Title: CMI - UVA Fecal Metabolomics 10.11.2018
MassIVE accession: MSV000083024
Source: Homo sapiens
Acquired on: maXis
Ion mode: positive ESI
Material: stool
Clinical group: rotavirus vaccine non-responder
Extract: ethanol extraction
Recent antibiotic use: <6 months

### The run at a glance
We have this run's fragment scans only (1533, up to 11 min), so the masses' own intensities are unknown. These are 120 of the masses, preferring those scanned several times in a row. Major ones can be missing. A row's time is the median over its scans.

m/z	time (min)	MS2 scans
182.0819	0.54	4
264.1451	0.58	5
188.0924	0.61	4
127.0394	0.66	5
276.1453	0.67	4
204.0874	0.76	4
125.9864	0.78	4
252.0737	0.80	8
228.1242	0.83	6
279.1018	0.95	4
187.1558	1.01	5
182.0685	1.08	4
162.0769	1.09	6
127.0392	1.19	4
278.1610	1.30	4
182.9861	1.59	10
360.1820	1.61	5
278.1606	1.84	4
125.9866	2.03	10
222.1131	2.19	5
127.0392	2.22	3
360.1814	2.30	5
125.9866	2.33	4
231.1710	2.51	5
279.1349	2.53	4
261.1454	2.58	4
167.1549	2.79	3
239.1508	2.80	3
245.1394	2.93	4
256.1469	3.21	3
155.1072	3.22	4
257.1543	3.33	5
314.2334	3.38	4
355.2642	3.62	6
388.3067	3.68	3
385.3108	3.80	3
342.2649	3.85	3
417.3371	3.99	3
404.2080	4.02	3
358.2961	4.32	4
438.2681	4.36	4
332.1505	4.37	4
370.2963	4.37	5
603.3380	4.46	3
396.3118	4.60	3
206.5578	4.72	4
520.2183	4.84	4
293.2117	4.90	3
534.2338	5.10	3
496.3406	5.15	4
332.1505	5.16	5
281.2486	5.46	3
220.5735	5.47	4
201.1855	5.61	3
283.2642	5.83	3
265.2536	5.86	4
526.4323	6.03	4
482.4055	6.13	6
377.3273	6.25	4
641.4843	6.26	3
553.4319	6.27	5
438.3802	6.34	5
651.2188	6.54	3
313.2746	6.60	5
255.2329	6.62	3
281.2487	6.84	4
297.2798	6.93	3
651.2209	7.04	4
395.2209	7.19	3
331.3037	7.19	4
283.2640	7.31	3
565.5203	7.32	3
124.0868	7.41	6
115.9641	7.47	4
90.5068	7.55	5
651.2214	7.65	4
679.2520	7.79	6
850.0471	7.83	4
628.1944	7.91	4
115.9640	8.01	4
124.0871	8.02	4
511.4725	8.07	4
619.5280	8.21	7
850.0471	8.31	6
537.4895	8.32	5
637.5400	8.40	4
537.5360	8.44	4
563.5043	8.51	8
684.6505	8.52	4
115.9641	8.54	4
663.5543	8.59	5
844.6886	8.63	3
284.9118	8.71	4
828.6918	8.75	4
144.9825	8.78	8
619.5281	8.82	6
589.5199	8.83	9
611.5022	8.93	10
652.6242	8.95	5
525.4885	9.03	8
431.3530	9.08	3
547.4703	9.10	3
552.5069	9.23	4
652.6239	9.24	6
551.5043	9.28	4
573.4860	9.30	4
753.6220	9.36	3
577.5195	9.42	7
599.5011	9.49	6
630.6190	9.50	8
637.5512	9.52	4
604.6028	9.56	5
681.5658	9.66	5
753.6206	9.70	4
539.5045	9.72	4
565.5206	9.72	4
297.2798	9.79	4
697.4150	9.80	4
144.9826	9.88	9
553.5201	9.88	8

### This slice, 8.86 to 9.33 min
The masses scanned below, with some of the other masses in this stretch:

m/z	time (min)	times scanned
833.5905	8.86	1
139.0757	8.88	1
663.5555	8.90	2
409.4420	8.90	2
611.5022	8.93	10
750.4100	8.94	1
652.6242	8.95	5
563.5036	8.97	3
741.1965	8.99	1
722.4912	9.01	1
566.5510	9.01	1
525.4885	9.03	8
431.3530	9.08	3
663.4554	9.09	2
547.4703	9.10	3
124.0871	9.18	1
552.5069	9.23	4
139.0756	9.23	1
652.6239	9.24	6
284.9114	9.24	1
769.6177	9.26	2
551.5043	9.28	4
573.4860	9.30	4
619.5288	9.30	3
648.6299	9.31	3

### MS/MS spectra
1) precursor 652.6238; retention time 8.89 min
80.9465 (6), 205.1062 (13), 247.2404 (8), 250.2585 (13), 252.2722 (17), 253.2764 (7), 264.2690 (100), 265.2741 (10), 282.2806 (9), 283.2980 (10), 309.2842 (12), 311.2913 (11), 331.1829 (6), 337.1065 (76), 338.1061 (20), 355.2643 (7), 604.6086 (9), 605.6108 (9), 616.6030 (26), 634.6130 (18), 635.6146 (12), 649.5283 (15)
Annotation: C41H82NO4+; most likely C41H81NO4 as [M+H]+. No structure assigned.

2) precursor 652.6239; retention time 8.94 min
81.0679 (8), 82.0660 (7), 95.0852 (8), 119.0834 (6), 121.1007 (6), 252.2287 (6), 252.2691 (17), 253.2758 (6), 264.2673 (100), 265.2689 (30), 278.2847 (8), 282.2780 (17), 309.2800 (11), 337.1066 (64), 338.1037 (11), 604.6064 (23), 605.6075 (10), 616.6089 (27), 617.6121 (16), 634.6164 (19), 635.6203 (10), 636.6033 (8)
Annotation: Best ion formula, uncertain: C41H82NO4+. A better scan would help confirm this.

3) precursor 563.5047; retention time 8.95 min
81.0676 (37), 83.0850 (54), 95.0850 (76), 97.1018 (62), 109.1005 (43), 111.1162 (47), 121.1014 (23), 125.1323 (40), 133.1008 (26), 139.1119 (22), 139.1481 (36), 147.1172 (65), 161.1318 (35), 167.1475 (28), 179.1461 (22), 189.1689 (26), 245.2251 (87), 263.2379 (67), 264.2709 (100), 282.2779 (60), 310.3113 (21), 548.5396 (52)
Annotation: Best ion formula, uncertain: C36H67O4+. (p = 0.83).
Annotated peaks:
- 83.0850: C6H11+
- 95.0850: C7H11+
- 97.1018: C7H13+
- 109.1005: C8H13+
- 111.1162: C8H15+
- 121.1014: C9H13+
- 125.1323: C9H17+
- 133.1008: C10H13+
- 139.1119: C9H15O+
- 139.1481: C10H19+
- 147.1172: C11H15+
- 161.1318: C12H17+
- 263.2379: C18H31O+

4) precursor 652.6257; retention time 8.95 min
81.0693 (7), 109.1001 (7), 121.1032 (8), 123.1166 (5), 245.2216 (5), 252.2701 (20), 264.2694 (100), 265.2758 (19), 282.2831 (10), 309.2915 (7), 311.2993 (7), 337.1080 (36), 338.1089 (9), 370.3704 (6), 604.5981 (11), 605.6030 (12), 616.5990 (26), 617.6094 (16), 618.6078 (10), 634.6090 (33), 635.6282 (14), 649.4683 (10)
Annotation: C41H82NO4+; most likely C41H81NO4 as [M+H]+. No structure assigned. A better scan would help confirm this. (p = 0.84).
Annotated peaks:
- 81.0693: C6H9+
- 123.1166: C9H15+
- 252.2701: C17H34N+
- 264.2694: C18H34N+
- 370.3704: C23H48NO2+

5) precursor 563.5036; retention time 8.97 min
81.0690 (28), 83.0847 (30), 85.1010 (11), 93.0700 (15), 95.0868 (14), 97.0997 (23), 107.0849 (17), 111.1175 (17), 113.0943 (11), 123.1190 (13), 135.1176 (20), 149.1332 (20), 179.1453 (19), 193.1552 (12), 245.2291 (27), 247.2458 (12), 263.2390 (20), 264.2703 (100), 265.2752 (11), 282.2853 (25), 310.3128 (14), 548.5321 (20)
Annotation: Best ion formula, uncertain: C36H67O4+. A better scan would help confirm this. Much of the strong signal is not assigned to this ion.

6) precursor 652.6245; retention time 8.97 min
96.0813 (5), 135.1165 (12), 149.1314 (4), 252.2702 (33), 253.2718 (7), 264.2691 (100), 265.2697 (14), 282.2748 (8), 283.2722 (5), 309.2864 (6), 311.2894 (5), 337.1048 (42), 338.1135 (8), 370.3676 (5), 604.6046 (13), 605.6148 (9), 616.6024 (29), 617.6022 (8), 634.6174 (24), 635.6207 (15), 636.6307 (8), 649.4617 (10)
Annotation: C41H82NO4+; most likely C41H81NO4 as [M+H]+. No structure assigned. (p = 0.93). Class: Sphingolipids. A better scan would help confirm this.
Annotated peaks:
- 96.0813: C6H10N+
- 135.1165: C10H15+
- 252.2702: C17H34N+
- 264.2691: C18H34N+
- 370.3676: C23H48NO2+
- 604.6046: C40H78NO2+ (CH4O2 lost)
- 616.6024: C41H78NO2+ (2 H2O lost)
- 634.6174: C41H80NO3+ (H2O lost)

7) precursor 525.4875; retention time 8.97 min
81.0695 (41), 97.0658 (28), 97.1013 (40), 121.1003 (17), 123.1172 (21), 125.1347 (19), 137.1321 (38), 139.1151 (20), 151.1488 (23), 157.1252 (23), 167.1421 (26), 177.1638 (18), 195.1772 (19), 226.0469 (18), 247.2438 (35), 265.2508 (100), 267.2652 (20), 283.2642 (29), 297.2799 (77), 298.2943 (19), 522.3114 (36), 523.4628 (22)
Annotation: The ion is C33H65O4+. A better scan would help confirm this.

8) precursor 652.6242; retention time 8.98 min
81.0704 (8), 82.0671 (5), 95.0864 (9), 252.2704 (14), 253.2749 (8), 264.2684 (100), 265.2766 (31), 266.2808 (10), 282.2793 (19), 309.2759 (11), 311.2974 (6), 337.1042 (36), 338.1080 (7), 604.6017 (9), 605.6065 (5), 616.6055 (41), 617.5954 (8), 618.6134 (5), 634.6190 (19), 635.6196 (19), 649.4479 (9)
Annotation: C41H82NO4+; most likely C41H81NO4 as [M+H]+. No structure assigned. (p = 0.96).
Annotated peaks:
- 81.0704: C6H9+
- 95.0864: C7H11+
- 264.2684: C18H34N+
- 282.2793: C18H36NO+
- 604.6017: C40H78NO2+ (CH4O2 lost)
- 616.6055: C41H78NO2+ (2 H2O lost)

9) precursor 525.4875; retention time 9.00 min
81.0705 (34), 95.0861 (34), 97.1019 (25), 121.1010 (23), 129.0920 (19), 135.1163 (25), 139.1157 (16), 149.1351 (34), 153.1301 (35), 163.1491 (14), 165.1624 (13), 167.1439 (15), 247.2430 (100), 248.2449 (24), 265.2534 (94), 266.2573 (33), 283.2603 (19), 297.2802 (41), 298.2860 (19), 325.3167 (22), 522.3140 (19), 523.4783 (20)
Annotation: The ion is C33H65O4+. (p = 1.00).
Annotated peaks:
- 81.0705: C6H9+
- 95.0861: C7H11+
- 97.1019: C7H13+
- 121.1010: C9H13+
- 129.0920: C7H13O2+
- 135.1163: C10H15+
- 163.1491: C12H19+
- 167.1439: C11H19O+
- 247.2430: C18H31+
- 265.2534: C18H33O+
- 297.2802: C19H37O2+

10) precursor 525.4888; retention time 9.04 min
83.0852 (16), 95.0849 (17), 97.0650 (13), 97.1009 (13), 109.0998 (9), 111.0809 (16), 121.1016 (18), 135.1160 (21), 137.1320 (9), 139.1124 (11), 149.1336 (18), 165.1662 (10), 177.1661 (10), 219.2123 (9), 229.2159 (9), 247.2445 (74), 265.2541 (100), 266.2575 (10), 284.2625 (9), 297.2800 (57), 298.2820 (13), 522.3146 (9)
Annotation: The ion is C33H65O4+. (p = 1.00).
Annotated peaks:
- 83.0852: C6H11+
- 95.0849: C7H11+
- 97.0650: C6H9O+
- 97.1009: C7H13+
- 111.0809: C7H11O+
- 121.1016: C9H13+
- 137.1320: C10H17+
- 139.1124: C9H15O+
- 149.1336: C11H17+
- 229.2159: C14H29O2+
- 265.2541: C18H33O+
- 297.2800: C19H37O2+

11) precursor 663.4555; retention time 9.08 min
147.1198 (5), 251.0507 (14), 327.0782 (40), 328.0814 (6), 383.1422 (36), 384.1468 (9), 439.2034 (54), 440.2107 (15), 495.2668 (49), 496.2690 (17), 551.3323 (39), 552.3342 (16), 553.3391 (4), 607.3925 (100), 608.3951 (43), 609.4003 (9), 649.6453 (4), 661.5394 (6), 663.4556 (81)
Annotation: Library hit: Tris(2,4-di-tert-butylphenyl)phosphate; C42H63O4P; [M+H]+; CC(C)(C)c1ccc(OP(=O)(Oc2ccc(C(C)(C)C)cc2C(C)(C)C)Oc2ccc(C(C)(C)C)cc2C(C)(C)C)c(C(C)(C)C)c1.
Annotated peaks:
- 327.0782: C18H16O4P+
- 383.1422: C22H24O4P+
- 439.2034: C26H32O4P+
- 440.2107: C26H33O4P+•
- 495.2668: C30H40O4P+
- 551.3323: C34H48O4P+
- 607.3925: C38H56O4P+ (C4H8 lost)
- 663.4556: C42H64O4P+ precursor

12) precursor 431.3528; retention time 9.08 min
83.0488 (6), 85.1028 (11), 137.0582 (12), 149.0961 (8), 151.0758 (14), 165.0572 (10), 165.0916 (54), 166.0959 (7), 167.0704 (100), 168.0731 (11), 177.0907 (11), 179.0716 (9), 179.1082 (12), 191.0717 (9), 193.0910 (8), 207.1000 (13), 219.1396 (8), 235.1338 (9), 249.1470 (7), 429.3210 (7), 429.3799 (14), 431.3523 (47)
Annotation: The ion is C28H47O3+. (p = 0.98).
Annotated peaks:
- 83.0488: C5H7O+
- 149.0961: C10H13O+
- 151.0758: C9H11O2+
- 165.0916: C10H13O2+
- 167.0704: C9H11O3+
- 177.0907: C11H13O2+
- 179.0716: C10H11O3+
- 235.1338: C14H19O3+
- 431.3523: C28H47O3+ precursor

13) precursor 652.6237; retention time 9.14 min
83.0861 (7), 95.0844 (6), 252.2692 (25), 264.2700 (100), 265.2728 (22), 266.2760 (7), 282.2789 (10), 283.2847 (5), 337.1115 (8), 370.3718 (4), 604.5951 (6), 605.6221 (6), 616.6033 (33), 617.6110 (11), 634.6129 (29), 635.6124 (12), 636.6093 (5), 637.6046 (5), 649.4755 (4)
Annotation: C41H82NO4+; most likely C41H81NO4 as [M+H]+. No structure assigned. (p = 0.92).
Annotated peaks:
- 83.0861: C6H11+
- 252.2692: C17H34N+
- 264.2700: C18H34N+
- 282.2789: C18H36NO+
- 616.6033: C41H78NO2+ (2 H2O lost)
- 634.6129: C41H80NO3+ (H2O lost)

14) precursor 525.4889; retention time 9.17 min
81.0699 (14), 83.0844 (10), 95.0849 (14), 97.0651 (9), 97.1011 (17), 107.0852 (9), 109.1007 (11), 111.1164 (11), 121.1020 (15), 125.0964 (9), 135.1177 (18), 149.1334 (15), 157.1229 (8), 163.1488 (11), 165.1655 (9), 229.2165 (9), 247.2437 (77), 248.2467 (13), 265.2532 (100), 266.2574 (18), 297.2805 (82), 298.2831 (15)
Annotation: The ion is C33H65O4+. (p = 1.00).
Annotated peaks:
- 81.0699: C6H9+
- 95.0849: C7H11+
- 97.0651: C6H9O+
- 97.1011: C7H13+
- 107.0852: C8H11+
- 109.1007: C8H13+
- 111.1164: C8H15+
- 121.1020: C9H13+
- 125.0964: C8H13O+
- 135.1177: C10H15+
- 149.1334: C11H17+
- 157.1229: C9H17O2+
- 163.1488: C12H19+
- 229.2165: C14H29O2+
- 247.2437: C18H31+
- 265.2532: C18H33O+
- 297.2805: C19H37O2+

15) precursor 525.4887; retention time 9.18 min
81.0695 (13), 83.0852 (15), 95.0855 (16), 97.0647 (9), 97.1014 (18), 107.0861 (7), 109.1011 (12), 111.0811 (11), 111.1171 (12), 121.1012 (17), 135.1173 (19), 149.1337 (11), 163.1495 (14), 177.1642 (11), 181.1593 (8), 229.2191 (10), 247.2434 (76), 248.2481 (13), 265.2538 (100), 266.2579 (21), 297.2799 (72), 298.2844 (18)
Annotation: The ion is C33H65O4+. (p = 1.00).
Annotated peaks:
- 81.0695: C6H9+
- 83.0852: C6H11+
- 95.0855: C7H11+
- 97.0647: C6H9O+
- 97.1014: C7H13+
- 107.0861: C8H11+
- 109.1011: C8H13+
- 111.0811: C7H11O+
- 111.1171: C8H15+
- 121.1012: C9H13+
- 135.1173: C10H15+
- 149.1337: C11H17+
- 177.1642: C13H21+
- 181.1593: C12H21O+
- 247.2434: C18H31+
- 265.2538: C18H33O+
- 297.2799: C19H37O2+

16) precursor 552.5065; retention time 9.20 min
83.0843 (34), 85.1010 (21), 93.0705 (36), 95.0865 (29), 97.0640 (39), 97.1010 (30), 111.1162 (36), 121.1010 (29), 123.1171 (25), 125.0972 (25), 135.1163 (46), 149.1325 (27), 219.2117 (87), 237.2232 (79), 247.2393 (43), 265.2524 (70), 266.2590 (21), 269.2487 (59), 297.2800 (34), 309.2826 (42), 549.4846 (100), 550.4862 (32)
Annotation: Best ion formula, uncertain: C35H67O4+. The selected precursor is its M+1 isotope peak. (p = 0.74)

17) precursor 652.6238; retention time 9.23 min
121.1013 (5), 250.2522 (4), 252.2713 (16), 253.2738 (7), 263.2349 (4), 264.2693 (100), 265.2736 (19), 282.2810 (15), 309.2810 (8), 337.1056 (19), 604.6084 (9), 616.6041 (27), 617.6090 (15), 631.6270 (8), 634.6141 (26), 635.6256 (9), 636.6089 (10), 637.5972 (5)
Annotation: C41H82NO4+; most likely C41H81NO4 as [M+H]+. No structure assigned. (p = 0.96).
Annotated peaks:
- 121.1013: C9H13+
- 250.2522: C17H32N+
- 264.2693: C18H34N+
- 282.2810: C18H36NO+
- 616.6041: C41H78NO2+ (2 H2O lost)
- 634.6141: C41H80NO3+ (H2O lost)

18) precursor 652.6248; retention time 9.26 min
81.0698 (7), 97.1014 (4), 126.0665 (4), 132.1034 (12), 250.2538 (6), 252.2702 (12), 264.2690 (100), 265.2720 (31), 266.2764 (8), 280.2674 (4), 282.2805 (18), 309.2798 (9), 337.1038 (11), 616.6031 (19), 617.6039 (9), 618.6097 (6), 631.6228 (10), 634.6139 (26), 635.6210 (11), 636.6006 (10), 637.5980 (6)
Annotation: C41H82NO4+; most likely C41H81NO4 as [M+H]+. No structure assigned. (p = 0.96).
Annotated peaks:
- 81.0698: C6H9+
- 97.1014: C7H13+
- 250.2538: C17H32N+
- 252.2702: C17H34N+
- 264.2690: C18H34N+
- 282.2805: C18H36NO+
- 309.2798: C20H37O2+
- 616.6031: C41H78NO2+ (2 H2O lost)
- 634.6139: C41H80NO3+ (H2O lost)

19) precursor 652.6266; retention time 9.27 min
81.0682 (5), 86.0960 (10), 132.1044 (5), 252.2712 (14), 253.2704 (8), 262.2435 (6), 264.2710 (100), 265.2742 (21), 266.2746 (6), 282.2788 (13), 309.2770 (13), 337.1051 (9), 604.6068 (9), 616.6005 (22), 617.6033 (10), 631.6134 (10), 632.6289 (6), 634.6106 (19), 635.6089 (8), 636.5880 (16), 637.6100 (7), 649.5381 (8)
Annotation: The ion is C41H82NO4+. A better scan would help confirm this.

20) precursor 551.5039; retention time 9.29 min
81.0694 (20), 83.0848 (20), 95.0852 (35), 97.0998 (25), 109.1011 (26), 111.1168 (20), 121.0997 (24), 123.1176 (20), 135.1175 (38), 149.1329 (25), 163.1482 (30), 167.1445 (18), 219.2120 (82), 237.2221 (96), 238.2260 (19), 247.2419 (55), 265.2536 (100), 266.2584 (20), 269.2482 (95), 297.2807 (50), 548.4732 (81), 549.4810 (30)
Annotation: The ion is C35H67O4+. (p = 0.93).
Annotated peaks:
- 81.0694: C6H9+
- 83.0848: C6H11+
- 95.0852: C7H11+
- 109.1011: C8H13+
- 111.1168: C8H15+
- 123.1176: C9H15+
- 135.1175: C10H15+
- 149.1329: C11H17+
- 163.1482: C12H19+
- 219.2120: C16H27+
- 237.2221: C16H29O+
- 247.2419: C18H31+
- 265.2536: C18H33O+
- 269.2482: C17H33O2+
- 297.2807: C19H37O2+

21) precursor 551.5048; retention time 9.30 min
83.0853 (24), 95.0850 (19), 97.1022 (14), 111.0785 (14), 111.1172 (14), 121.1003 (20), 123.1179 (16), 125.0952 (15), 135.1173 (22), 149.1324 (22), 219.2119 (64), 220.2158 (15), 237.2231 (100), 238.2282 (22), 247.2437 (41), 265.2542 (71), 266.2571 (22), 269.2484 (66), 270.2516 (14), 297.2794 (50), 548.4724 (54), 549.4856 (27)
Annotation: The ion is C35H67O4+. (p = 0.93).
Annotated peaks:
- 83.0853: C6H11+
- 95.0850: C7H11+
- 97.1022: C7H13+
- 111.1172: C8H15+
- 123.1179: C9H15+
- 135.1173: C10H15+
- 149.1324: C11H17+
- 219.2119: C16H27+
- 247.2437: C18H31+
- 265.2542: C18H33O+
- 269.2484: C17H33O2+
- 297.2794: C19H37O2+

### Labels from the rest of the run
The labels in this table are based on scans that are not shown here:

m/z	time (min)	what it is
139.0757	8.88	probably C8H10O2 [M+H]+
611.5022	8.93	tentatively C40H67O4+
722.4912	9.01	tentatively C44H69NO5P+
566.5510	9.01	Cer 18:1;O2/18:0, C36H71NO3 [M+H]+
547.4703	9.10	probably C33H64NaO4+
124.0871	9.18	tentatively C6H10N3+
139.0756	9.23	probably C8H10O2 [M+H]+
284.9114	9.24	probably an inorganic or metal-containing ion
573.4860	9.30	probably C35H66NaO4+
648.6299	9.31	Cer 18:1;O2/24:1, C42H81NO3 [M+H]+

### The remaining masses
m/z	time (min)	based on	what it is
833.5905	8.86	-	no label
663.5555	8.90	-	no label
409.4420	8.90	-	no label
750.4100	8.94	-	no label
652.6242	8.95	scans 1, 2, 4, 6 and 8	probably C41H81NO4 [M+H]+
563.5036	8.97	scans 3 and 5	tentatively C36H67O4+
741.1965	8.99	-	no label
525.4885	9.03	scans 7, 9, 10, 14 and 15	probably C33H65O4+
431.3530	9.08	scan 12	C28H47O3+
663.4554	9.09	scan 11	putatively Tris(2,4-di-tert-butylphenyl)phosphate, C42H63O4P [M+H]+, usually a lab contaminant
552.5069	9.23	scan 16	perhaps an isotope peak of C35H67O4+
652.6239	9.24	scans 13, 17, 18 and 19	probably C41H81NO4 [M+H]+
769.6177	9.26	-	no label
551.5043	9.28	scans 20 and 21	C35H67O4+
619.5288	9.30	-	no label